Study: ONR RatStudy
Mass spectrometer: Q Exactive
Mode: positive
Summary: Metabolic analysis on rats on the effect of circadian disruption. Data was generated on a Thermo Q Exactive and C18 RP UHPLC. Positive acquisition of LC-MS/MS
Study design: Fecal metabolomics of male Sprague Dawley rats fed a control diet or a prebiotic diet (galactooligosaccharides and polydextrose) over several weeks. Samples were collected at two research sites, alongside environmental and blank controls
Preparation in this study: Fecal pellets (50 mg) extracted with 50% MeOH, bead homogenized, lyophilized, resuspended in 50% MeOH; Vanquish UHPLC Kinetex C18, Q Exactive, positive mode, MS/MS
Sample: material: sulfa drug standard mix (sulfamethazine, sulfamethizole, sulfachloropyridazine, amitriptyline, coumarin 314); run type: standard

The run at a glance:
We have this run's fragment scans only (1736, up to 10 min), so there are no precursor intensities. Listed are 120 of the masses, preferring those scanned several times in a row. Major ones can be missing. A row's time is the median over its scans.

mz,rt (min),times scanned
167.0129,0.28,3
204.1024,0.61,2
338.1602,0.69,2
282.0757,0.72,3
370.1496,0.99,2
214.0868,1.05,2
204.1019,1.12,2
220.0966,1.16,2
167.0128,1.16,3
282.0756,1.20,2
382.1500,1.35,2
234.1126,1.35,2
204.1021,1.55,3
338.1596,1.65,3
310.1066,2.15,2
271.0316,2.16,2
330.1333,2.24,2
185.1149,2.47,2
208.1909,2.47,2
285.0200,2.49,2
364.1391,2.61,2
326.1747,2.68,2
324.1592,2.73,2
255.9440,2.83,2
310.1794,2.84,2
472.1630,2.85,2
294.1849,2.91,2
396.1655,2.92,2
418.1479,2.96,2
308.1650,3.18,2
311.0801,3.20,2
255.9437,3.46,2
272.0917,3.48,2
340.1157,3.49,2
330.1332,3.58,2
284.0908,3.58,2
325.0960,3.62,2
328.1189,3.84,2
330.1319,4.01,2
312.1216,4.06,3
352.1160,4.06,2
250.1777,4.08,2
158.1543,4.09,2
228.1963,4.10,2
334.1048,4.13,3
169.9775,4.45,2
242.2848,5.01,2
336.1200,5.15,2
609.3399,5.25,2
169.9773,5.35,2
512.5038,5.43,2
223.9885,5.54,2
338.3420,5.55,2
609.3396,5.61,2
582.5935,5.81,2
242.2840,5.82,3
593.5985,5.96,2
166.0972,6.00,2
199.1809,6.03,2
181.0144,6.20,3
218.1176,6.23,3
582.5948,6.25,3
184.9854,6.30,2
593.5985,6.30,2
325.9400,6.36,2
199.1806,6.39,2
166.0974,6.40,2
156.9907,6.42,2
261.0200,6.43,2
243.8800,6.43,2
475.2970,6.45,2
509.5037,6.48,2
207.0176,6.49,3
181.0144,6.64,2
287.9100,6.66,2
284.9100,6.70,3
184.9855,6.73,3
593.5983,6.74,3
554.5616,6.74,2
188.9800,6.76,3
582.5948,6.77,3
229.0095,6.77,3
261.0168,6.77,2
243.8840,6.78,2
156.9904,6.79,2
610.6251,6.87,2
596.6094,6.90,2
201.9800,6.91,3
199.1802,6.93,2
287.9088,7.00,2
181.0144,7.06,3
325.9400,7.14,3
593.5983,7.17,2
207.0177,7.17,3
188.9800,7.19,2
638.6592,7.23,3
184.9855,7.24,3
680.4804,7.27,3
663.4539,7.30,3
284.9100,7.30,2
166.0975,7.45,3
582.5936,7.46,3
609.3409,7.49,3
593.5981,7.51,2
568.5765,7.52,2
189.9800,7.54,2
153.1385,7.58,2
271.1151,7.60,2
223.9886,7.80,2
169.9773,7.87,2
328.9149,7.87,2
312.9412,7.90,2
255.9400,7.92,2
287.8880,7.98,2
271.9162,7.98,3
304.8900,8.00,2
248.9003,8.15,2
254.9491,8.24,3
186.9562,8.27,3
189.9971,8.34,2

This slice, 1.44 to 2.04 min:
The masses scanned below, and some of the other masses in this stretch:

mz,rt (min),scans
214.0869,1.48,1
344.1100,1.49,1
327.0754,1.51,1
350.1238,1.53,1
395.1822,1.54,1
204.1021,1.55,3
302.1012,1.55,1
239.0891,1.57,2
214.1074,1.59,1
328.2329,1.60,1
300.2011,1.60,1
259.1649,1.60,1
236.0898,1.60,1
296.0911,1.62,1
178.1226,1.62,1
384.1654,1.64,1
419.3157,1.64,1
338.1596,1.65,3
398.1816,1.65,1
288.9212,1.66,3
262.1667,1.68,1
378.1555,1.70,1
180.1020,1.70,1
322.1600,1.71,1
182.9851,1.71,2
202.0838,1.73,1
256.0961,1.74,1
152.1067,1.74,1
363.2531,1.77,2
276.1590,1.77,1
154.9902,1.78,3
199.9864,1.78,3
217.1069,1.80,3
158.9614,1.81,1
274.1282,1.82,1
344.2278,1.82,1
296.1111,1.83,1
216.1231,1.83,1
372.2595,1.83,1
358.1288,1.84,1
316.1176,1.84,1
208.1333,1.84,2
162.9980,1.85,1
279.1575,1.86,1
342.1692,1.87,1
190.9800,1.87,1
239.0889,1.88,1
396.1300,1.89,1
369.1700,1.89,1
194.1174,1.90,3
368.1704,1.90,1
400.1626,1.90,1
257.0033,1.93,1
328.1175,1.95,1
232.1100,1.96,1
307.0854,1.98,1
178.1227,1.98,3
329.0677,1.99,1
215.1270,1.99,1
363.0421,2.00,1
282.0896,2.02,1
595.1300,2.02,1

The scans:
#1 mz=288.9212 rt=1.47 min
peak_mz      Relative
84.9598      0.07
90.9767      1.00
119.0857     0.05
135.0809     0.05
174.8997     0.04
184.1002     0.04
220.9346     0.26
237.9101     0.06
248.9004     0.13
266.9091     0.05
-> Reads as inorganic or metal-containing ion. (p = 0.80)

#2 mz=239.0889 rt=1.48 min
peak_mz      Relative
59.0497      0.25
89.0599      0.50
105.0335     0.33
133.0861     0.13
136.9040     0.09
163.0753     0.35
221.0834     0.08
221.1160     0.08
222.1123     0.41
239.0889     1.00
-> Tentatively Lactone G (AA-DEG), O=C1CCCCC(=O)OCCOCCO1 (C10H16O5, [M+Na]+). This ion alone may not settle the call. (p = 0.58).
Fragment ions: 59.0497 C3H7O+ loss of C7H9NaO4; 89.0599 C4H9O2+ loss of C6H7NaO3; 105.0335 C7H5O+; 133.0861 C6H13O3+ loss of C4H3NaO2; 163.0753 C10H11O2+; 239.0889 precursor

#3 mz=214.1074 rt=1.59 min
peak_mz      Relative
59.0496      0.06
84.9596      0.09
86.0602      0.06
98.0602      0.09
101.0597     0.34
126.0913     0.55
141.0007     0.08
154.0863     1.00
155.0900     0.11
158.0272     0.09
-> Ion C10H16NO4+, likely [M+H]+ of C10H15NO4; structure open. (p = 0.90).
Fragment ions: 59.0496 C3H7O+ loss of C7H9NO3; 86.0602 C4H8NO+ loss of C6H8O3; 98.0602 C5H8NO+ loss of C5H8O3; 101.0597 C5H9O2+ loss of C5H7NO2; 126.0913 C7H12NO+ loss of C3H4O3; 154.0863 C8H12NO2+ loss of C2H4O2

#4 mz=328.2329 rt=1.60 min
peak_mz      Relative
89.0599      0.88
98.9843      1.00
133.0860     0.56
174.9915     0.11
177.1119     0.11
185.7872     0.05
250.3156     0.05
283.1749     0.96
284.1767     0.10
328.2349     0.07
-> Best ion formula, uncertain: C14H34NO7+. (p = 0.67).
Fragment ions: 89.0599 C4H9O2+; 133.0860 C6H13O3+; 177.1119 C8H17O4+; 283.1749 C12H27O7+ loss of C2H7N; 328.2349 precursor

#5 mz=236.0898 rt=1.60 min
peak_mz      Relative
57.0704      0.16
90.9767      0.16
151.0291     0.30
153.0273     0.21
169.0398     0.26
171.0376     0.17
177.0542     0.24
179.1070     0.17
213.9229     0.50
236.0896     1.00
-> Appears at about the same time as scan 3, and together they fit one molecule, C10H15NO4, as [M+H]+ there and [M+Na]+ here. That would make the ion C10H15NNaO4+.

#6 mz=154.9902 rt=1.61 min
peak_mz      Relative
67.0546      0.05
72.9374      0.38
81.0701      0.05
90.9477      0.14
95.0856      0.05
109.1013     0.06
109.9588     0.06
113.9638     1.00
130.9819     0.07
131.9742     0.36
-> Reads as inorganic or metal-containing ion. (p = 0.80)

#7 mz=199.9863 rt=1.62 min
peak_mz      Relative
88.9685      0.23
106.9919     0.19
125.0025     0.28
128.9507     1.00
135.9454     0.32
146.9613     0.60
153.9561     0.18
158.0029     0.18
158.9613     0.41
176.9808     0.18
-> Reads as inorganic or metal-containing ion. (p = 0.80)

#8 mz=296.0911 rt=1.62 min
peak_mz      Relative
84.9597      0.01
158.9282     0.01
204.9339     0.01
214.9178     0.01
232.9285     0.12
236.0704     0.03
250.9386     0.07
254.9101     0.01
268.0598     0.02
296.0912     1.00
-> Reads as inorganic or metal-containing ion. (p = 0.80)

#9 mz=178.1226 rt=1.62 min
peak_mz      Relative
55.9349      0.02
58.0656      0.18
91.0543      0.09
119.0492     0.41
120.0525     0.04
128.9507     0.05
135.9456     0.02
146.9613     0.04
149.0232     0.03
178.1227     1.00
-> Tentatively trimethyl(phenacyl)azanium, C[N+](C)(C)CC(=O)c1ccccc1 or a related isomer (C11H16NO, [M]+). (p = 0.51).
Fragment ions: 58.0656 C3H8N+ loss of C8H8O; 91.0543 C7H7+ loss of C4H9NO; 119.0492 C8H7O+ loss of C3H9N; 178.1227 precursor
Candidates for C11H16NO [M]+, with the chance of each: trimethyl(phenacyl)azanium, C[N+](C)(C)CC(=O)c1ccccc1, p=0.37; none of these, p=0.63

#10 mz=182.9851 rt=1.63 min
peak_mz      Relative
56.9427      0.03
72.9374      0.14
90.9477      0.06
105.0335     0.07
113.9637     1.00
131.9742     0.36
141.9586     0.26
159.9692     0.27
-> Reads as inorganic or metal-containing ion. (p = 0.80)

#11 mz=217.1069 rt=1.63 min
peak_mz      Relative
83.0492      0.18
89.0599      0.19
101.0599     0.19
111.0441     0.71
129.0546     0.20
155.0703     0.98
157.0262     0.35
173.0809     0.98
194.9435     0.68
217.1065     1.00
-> Tentatively Lactone G (AA-DEG), O=C1CCCCC(=O)OCCOCCO1 (C10H16O5, [M+H]+). This scan alone may not settle the call. (p = 0.58).
Fragment ions: 83.0492 C5H7O+ loss of C5H10O4; 89.0599 C4H9O2+ loss of C6H8O3; 101.0599 C5H9O2+ loss of C5H8O3; 111.0441 C6H7O2+ loss of C4H10O3; 129.0546 C6H9O3+ loss of C4H8O2; 155.0703 C8H11O3+ loss of C2H6O2; 173.0809 C8H13O4+ loss of C2H4O; 217.1065 precursor
Candidates for C10H16O5 [M+H]+, with the chance of each: Lactone G (AA-DEG), O=C1CCCCC(=O)OCCOCCO1, p=0.58; none of these, p=0.42

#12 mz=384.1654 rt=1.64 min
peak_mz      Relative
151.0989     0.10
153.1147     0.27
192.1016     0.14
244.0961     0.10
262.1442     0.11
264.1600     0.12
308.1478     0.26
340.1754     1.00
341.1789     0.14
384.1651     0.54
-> Losses from the precursor: CO2 to 340.1754. Formula candidates: C18H26NO8+, score 0.59. Under C18H26NO8+: assigned product ions: 340.1754 C17H26NO6+, 308.1478 C16H22NO5+, 264.1600 C15H22NO3+, 262.1442 C15H20NO3+, 192.1016 C11H14NO2+. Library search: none.

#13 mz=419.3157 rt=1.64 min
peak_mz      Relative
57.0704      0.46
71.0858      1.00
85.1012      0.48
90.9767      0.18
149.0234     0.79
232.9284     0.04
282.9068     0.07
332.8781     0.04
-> Ion C26H43O4+, likely [M+H]+ of C26H42O4; structure open. (p = 0.97). Likely class: Benzene and substituted derivatives.
Fragment ions: 57.0704 C4H9+; 71.0858 C5H11+; 85.1012 C6H13+; 149.0234 C8H5O3+

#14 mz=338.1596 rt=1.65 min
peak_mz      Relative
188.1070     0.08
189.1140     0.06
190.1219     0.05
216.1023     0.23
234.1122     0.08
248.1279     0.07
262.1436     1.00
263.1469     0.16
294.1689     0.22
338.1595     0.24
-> Best ion formula, uncertain: C17H24NO6+. (p = 0.85).
Fragment ions: 188.1070 C12H14NO+ loss of C5H10O5; 190.1219 C12H16NO+ loss of C5H8O5; 216.1023 C13H14NO2+ loss of C4H10O4; 234.1122 C13H16NO3+ loss of C4H8O3; 248.1279 C14H18NO3+ loss of C3H6O3; 262.1436 C15H20NO3+ loss of C2H4O3; 294.1689 C16H24NO4+ loss of CO2; 338.1595 precursor

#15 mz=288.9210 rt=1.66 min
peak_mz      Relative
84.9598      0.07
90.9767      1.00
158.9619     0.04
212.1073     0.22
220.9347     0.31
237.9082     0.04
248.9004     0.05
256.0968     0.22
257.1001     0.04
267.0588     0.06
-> Reads as inorganic or metal-containing ion. (p = 0.80)

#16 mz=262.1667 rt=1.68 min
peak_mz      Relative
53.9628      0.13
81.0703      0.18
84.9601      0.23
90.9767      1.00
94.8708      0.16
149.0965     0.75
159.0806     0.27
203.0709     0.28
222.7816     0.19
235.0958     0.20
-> Best ion formula, uncertain: C12H24NO5+. This scan alone may not settle the call.

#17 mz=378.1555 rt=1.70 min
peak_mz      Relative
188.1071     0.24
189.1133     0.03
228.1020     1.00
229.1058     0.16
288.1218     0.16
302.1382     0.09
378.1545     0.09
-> Formula candidates: C19H24NO7+, score 0.75. Under C19H24NO7+: peaks explained: 302.1382 C17H20NO4+, 288.1218 C16H18NO4+, 228.1020 C14H14NO2+, 188.1071 C12H14NO+. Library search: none.

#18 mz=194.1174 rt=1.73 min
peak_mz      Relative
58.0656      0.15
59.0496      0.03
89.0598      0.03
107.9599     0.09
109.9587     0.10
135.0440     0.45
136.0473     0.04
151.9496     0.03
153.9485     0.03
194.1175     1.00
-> Ion C11H16NO2+, likely [M+H]+ of C11H15NO2; structure open. (p = 0.90). Likely class: Benzene and substituted derivatives.
Fragment ions: 58.0656 C3H8N+ loss of C8H8O2; 59.0496 C3H7O+ loss of C8H9NO; 135.0440 C8H7O2+ loss of C3H9N; 194.1175 precursor

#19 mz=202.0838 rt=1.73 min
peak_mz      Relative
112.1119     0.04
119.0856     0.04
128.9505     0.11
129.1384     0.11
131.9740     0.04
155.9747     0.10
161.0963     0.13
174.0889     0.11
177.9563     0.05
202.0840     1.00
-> The ion is C10H13NNaO2+. This ion alone may not settle the call.

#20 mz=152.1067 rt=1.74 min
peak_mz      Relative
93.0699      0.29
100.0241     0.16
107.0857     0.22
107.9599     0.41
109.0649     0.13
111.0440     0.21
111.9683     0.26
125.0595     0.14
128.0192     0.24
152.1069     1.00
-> Best ion formula, uncertain: C9H14NO+. This scan alone may not settle the call.

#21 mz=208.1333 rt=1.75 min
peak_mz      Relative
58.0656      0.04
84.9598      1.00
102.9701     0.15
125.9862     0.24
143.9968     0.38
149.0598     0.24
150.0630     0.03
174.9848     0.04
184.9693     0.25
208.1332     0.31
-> Best ion formula, uncertain: C12H18NO2+. Some main peaks are unassigned, so the spectrum may be mixed.

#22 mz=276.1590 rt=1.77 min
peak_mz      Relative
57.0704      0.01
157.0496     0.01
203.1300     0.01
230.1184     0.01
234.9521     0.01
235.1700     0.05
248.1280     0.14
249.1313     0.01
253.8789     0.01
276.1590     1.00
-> Best ion formula, uncertain: C16H22NO3+. (p = 0.67).
Fragment ions: 57.0704 C4H9+; 230.1184 C14H16NO2+ loss of C2H6O; 248.1280 C14H18NO3+ loss of C2H4; 276.1590 precursor

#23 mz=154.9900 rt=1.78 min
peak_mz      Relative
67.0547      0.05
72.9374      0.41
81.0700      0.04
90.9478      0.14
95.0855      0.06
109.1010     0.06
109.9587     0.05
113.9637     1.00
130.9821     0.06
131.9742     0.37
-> Reads as inorganic or metal-containing ion. (p = 0.80)

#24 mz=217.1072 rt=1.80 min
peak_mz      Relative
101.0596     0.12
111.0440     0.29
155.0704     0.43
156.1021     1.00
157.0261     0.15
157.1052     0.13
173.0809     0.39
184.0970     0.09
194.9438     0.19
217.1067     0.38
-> The ion is C10H17O5+. This scan alone may not settle the call.

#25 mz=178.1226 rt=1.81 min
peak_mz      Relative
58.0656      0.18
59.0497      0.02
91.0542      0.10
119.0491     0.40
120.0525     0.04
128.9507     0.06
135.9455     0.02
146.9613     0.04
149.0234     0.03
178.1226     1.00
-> Tentatively trimethyl(phenacyl)azanium, C[N+](C)(C)CC(=O)c1ccccc1 or a related isomer (C11H16NO, [M]+). (p = 0.51).
Fragment ions: 58.0656 C3H8N+ loss of C8H8O; 59.0497 C3H7O+ loss of C8H9N; 91.0542 C7H7+ loss of C4H9NO; 119.0491 C8H7O+ loss of C3H9N; 178.1226 precursor
Candidates for C11H16NO [M]+, with the chance of each: trimethyl(phenacyl)azanium, C[N+](C)(C)CC(=O)c1ccccc1, p=0.37; none of these, p=0.63

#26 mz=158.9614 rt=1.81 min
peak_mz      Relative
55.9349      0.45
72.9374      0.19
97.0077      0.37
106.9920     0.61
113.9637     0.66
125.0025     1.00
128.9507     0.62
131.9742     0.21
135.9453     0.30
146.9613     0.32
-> Reads as salt cluster ion. (p = 0.80)

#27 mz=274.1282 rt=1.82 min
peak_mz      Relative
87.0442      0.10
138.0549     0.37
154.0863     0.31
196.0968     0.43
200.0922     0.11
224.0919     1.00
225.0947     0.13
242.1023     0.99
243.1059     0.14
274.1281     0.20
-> Ion C12H20NO6+, likely [M+H]+ of C12H19NO6; structure open. (p = 0.87). Likely class: Carboxylic acids and derivatives.
Fragment ions: 87.0442 C4H7O2+ loss of C8H13NO4; 138.0549 C7H8NO2+ loss of C5H12O4; 154.0863 C8H12NO2+ loss of C4H8O4; 196.0968 C10H14NO3+ loss of C2H6O3; 200.0922 C9H14NO4+ loss of C3H6O2; 224.0919 C11H14NO4+; 242.1023 C11H16NO5+ loss of CH4O; 274.1281 precursor

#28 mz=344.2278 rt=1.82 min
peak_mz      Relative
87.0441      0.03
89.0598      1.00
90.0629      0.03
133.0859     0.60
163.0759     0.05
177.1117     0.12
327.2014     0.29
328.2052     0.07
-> Tentatively heptaethylene glycol, OCCOCCOCCOCCOCCOCCOCCO (C14H30O8, [M+NH4]+). (p = 0.70). Likely class: Organooxygen compounds.
Fragment ions: 89.0598 C4H9O2+; 133.0859 C6H13O3+; 163.0759 C10H11O2+; 177.1117 C8H17O4+; 327.2014 C14H31O8+ loss of NH3
Candidates for C14H30O8 [M+NH4]+, with the chance of each: heptaethylene glycol, OCCOCCOCCOCCOCCOCCOCCO, p=0.70; none of these, p=0.30

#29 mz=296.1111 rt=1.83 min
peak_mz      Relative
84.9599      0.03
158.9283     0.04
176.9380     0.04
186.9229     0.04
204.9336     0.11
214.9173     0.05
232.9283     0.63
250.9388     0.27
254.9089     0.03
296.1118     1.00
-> Comes out with scan 27, and together they fit one molecule, C12H19NO6, as [M+H]+ there and [M+Na]+ here. So this ion is probably C12H19NNaO6+.

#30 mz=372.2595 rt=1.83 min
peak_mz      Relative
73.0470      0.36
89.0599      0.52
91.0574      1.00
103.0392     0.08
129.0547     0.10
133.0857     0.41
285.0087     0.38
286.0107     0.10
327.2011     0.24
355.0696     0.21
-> The ion is C16H38NO8+. This scan alone may not settle the call. Some main peaks are unassigned, so the spectrum may be mixed.

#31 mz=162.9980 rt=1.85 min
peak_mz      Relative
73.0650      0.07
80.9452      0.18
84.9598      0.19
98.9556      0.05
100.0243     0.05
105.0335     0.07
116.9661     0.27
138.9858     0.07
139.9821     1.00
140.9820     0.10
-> Reads as inorganic or metal-containing ion. (p = 0.80)

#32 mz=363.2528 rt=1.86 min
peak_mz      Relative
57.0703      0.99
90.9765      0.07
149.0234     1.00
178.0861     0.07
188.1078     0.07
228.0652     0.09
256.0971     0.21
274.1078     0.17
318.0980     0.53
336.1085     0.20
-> Ion C22H35O4+, likely [M+H]+ of C22H34O4; structure open. (p = 0.90). Likely class: Benzene and substituted derivatives. This scan alone may not settle the call.
Fragment ions: 57.0703 C4H9+; 149.0234 C8H5O3+
Candidates for C22H34O4 [M+H]+, with the chance of each: Diisoheptyl phthalate, CC(C)CCCCOC(=O)c1ccccc1C(=O)OCCCCC(C)C, p=0.34; Diheptyl phthalate, CCCCCCCOC(=O)c1ccccc1C(=O)OCCCCCCC, p=0.18; none of these, p=0.48

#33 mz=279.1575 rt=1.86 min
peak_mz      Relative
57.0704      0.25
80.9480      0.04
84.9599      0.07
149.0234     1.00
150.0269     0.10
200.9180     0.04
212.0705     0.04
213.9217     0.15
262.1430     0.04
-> Best ion formula, uncertain: C16H23O4+. This scan alone may not settle the call. (p = 0.58).
Fragment ions: 57.0704 C4H9+; 149.0234 C8H5O3+ loss of C8H18O

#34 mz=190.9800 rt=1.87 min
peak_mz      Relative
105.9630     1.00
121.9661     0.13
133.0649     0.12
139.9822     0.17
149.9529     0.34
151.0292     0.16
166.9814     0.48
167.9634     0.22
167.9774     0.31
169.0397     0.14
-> Reads as inorganic or metal-containing ion. (p = 0.80)

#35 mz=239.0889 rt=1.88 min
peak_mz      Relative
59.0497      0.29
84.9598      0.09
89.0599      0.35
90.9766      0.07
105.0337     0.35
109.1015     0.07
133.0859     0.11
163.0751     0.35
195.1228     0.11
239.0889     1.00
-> Ion C10H16NaO5+, likely [M+Na]+ of C10H16O5; structure open. This ion alone may not settle the call. (p = 0.73).
Fragment ions: 59.0497 C3H7O+ loss of C7H9NaO4; 89.0599 C4H9O2+ loss of C6H7NaO3; 105.0337 C7H5O+; 109.1015 C8H13+ loss of C2H3NaO5; 133.0859 C6H13O3+ loss of C4H3NaO2; 163.0751 C10H11O2+; 239.0889 precursor

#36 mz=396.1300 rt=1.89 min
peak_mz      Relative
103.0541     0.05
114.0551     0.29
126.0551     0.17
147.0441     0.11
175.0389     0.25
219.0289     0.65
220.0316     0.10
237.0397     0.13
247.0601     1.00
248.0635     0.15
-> By mass alone: 114.0551 C5H8NO2+, 103.0541 C8H7+. No confident formula. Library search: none.

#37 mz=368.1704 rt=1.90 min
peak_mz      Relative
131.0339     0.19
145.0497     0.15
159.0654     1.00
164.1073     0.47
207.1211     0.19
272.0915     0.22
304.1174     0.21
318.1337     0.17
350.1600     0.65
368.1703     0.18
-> Ion C18H26NO7+, likely [M+H]+ of C18H25NO7; structure open. (p = 0.85).
Fragment ions: 131.0339 C5H7O4+; 145.0497 C6H9O4+; 159.0654 C7H11O4+; 164.1073 C10H14NO+; 272.0915 C15H14NO4+; 304.1174 C16H18NO5+; 318.1337 C17H20NO5+; 350.1600 C18H24NO6+ loss of H2O; 368.1703 precursor

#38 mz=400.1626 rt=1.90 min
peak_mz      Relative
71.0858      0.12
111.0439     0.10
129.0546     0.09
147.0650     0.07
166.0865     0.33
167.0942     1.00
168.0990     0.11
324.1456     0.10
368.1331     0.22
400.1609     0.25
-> Best ion formula, uncertain: C18H26NO9+. (p = 0.53).
Fragment ions: 71.0858 C5H11+; 111.0439 C6H7O2+; 129.0546 C6H9O3+; 147.0650 C6H11O4+; 166.0865 C9H12NO2+; 167.0942 C9H13NO2+•; 324.1456 C16H22NO6+ loss of C2H4O3; 368.1331 C17H22NO8+ loss of CH4O; 400.1609 precursor

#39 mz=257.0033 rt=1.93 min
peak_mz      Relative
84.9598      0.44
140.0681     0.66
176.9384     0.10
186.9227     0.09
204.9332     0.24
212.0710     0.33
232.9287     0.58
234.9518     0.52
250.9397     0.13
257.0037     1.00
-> No confident formula. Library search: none.

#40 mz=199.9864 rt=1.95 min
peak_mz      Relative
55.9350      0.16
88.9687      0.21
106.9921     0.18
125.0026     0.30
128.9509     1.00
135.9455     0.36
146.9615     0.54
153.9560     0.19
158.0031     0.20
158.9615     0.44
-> Reads as inorganic or metal-containing ion. (p = 0.80)

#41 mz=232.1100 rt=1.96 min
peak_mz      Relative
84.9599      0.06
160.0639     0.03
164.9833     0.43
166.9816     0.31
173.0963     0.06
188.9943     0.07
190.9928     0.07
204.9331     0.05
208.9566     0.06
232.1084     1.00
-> Reads as inorganic or metal-containing ion. This scan alone may not settle the call. (p = 0.70)

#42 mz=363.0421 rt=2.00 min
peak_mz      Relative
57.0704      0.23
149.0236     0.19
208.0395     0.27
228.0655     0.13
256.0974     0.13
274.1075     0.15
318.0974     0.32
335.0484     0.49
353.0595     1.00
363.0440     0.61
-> Reads as metal adduct ion. (p = 0.62)

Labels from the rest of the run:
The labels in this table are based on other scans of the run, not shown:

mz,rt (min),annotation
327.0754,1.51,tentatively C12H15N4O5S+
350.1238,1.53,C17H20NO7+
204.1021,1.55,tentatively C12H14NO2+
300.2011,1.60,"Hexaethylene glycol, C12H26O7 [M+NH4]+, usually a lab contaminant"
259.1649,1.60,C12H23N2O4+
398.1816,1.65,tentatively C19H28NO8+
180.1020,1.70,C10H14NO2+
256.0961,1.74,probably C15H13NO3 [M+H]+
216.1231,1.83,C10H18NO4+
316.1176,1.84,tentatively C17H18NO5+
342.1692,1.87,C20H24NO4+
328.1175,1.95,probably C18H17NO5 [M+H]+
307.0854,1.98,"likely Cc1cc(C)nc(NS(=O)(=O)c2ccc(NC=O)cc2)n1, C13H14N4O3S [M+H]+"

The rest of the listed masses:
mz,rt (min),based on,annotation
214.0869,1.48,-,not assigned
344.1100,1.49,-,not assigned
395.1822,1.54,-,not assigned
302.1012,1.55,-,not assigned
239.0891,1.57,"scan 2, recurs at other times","tentatively Lactone G (AA-DEG), C10H16O5 [M+Na]+, usually a lab contaminant (perhaps background, or a peak's tail)"
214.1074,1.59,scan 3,probably C10H15NO4 [M+H]+
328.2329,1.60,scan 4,tentatively C14H34NO7+
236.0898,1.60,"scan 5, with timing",probably [M+Na]+ of the molecule that gives 214.1074 (C10H15NO4)
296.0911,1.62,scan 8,probably an inorganic or metal-containing ion
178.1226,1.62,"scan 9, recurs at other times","tentatively trimethyl(phenacyl)azanium or an isomer, C11H16NO [M]+ (perhaps background, or a peak's tail)"
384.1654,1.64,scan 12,not assigned
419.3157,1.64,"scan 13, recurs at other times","probably C26H42O4 [M+H]+ (perhaps background, or a peak's tail)"
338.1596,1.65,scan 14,tentatively C17H24NO6+
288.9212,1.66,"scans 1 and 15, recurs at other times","probably an inorganic or metal-containing ion (perhaps background, or a peak's tail)"
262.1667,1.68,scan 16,tentatively C12H24NO5+
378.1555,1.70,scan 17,not assigned
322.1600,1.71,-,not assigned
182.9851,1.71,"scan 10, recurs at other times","probably an inorganic or metal-containing ion (perhaps background, or a peak's tail)"
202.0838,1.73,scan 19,probably C10H13NNaO2+
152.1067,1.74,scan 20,tentatively C9H14NO+
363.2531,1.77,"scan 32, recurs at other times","probably C22H34O4 [M+H]+ (perhaps background, or a peak's tail)"
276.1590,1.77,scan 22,tentatively C16H22NO3+
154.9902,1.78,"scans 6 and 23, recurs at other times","probably an inorganic or metal-containing ion (perhaps background, or a peak's tail)"
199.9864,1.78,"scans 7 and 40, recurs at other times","probably an inorganic or metal-containing ion (perhaps background, or a peak's tail)"
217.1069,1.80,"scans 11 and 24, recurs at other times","tentatively Lactone G (AA-DEG), C10H16O5 [M+H]+, usually a lab contaminant (perhaps background, or a peak's tail)"
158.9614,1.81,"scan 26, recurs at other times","probably a salt cluster ion (perhaps background, or a peak's tail)"
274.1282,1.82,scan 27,probably C12H19NO6 [M+H]+
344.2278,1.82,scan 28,"tentatively heptaethylene glycol, C14H30O8 [M+NH4]+, usually a lab contaminant"
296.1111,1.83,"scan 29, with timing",probably [M+Na]+ of the molecule that gives 274.1282 (C12H19NO6)
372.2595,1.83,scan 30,probably C16H38NO8+ (the spectrum may be mixed)
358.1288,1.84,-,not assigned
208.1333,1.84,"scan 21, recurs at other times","tentatively C12H18NO2+ (the spectrum may be mixed) (perhaps background, or a peak's tail)"
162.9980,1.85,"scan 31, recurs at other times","probably an inorganic or metal-containing ion (perhaps background, or a peak's tail)"
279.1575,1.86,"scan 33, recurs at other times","tentatively C16H23O4+ (perhaps background, or a peak's tail)"
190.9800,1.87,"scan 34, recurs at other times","probably an inorganic or metal-containing ion (perhaps background, or a peak's tail)"
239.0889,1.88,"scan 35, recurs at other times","probably C10H16O5 [M+Na]+ (perhaps background, or a peak's tail)"
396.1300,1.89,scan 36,not assigned
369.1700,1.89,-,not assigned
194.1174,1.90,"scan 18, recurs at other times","probably C11H15NO2 [M+H]+ (perhaps background, or a peak's tail)"
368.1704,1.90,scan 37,probably C18H25NO7 [M+H]+
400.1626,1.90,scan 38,tentatively C18H26NO9+
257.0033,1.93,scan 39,not assigned
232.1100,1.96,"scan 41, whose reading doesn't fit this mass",not assigned
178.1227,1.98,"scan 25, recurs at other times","tentatively trimethyl(phenacyl)azanium or an isomer, C11H16NO [M]+ (perhaps background, or a peak's tail)"
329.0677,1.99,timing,probably [M+Na]+ of the molecule that gives 307.0854 (likely Cc1cc(C)nc(NS(=O)(=O)c2ccc(NC=O)cc2)n1)
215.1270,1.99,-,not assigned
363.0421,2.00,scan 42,probably a metal adduct ion
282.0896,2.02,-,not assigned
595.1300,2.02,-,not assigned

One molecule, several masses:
- At 1.59 min, 2 masses probably come from one molecule, C10H15NO4: 214.1074 [M+H]+ and 236.0898 [M+Na]+.
- At 1.82 min, 2 masses probably come from one molecule, C12H19NO6: 274.1282 [M+H]+ and 296.1111 [M+Na]+.
- At 1.98 min, 2 masses probably come from one molecule, likely Cc1cc(C)nc(NS(=O)(=O)c2ccc(NC=O)cc2)n1 (C13H14N4O3S): 307.0854 [M+H]+ and 329.0677 [M+Na]+.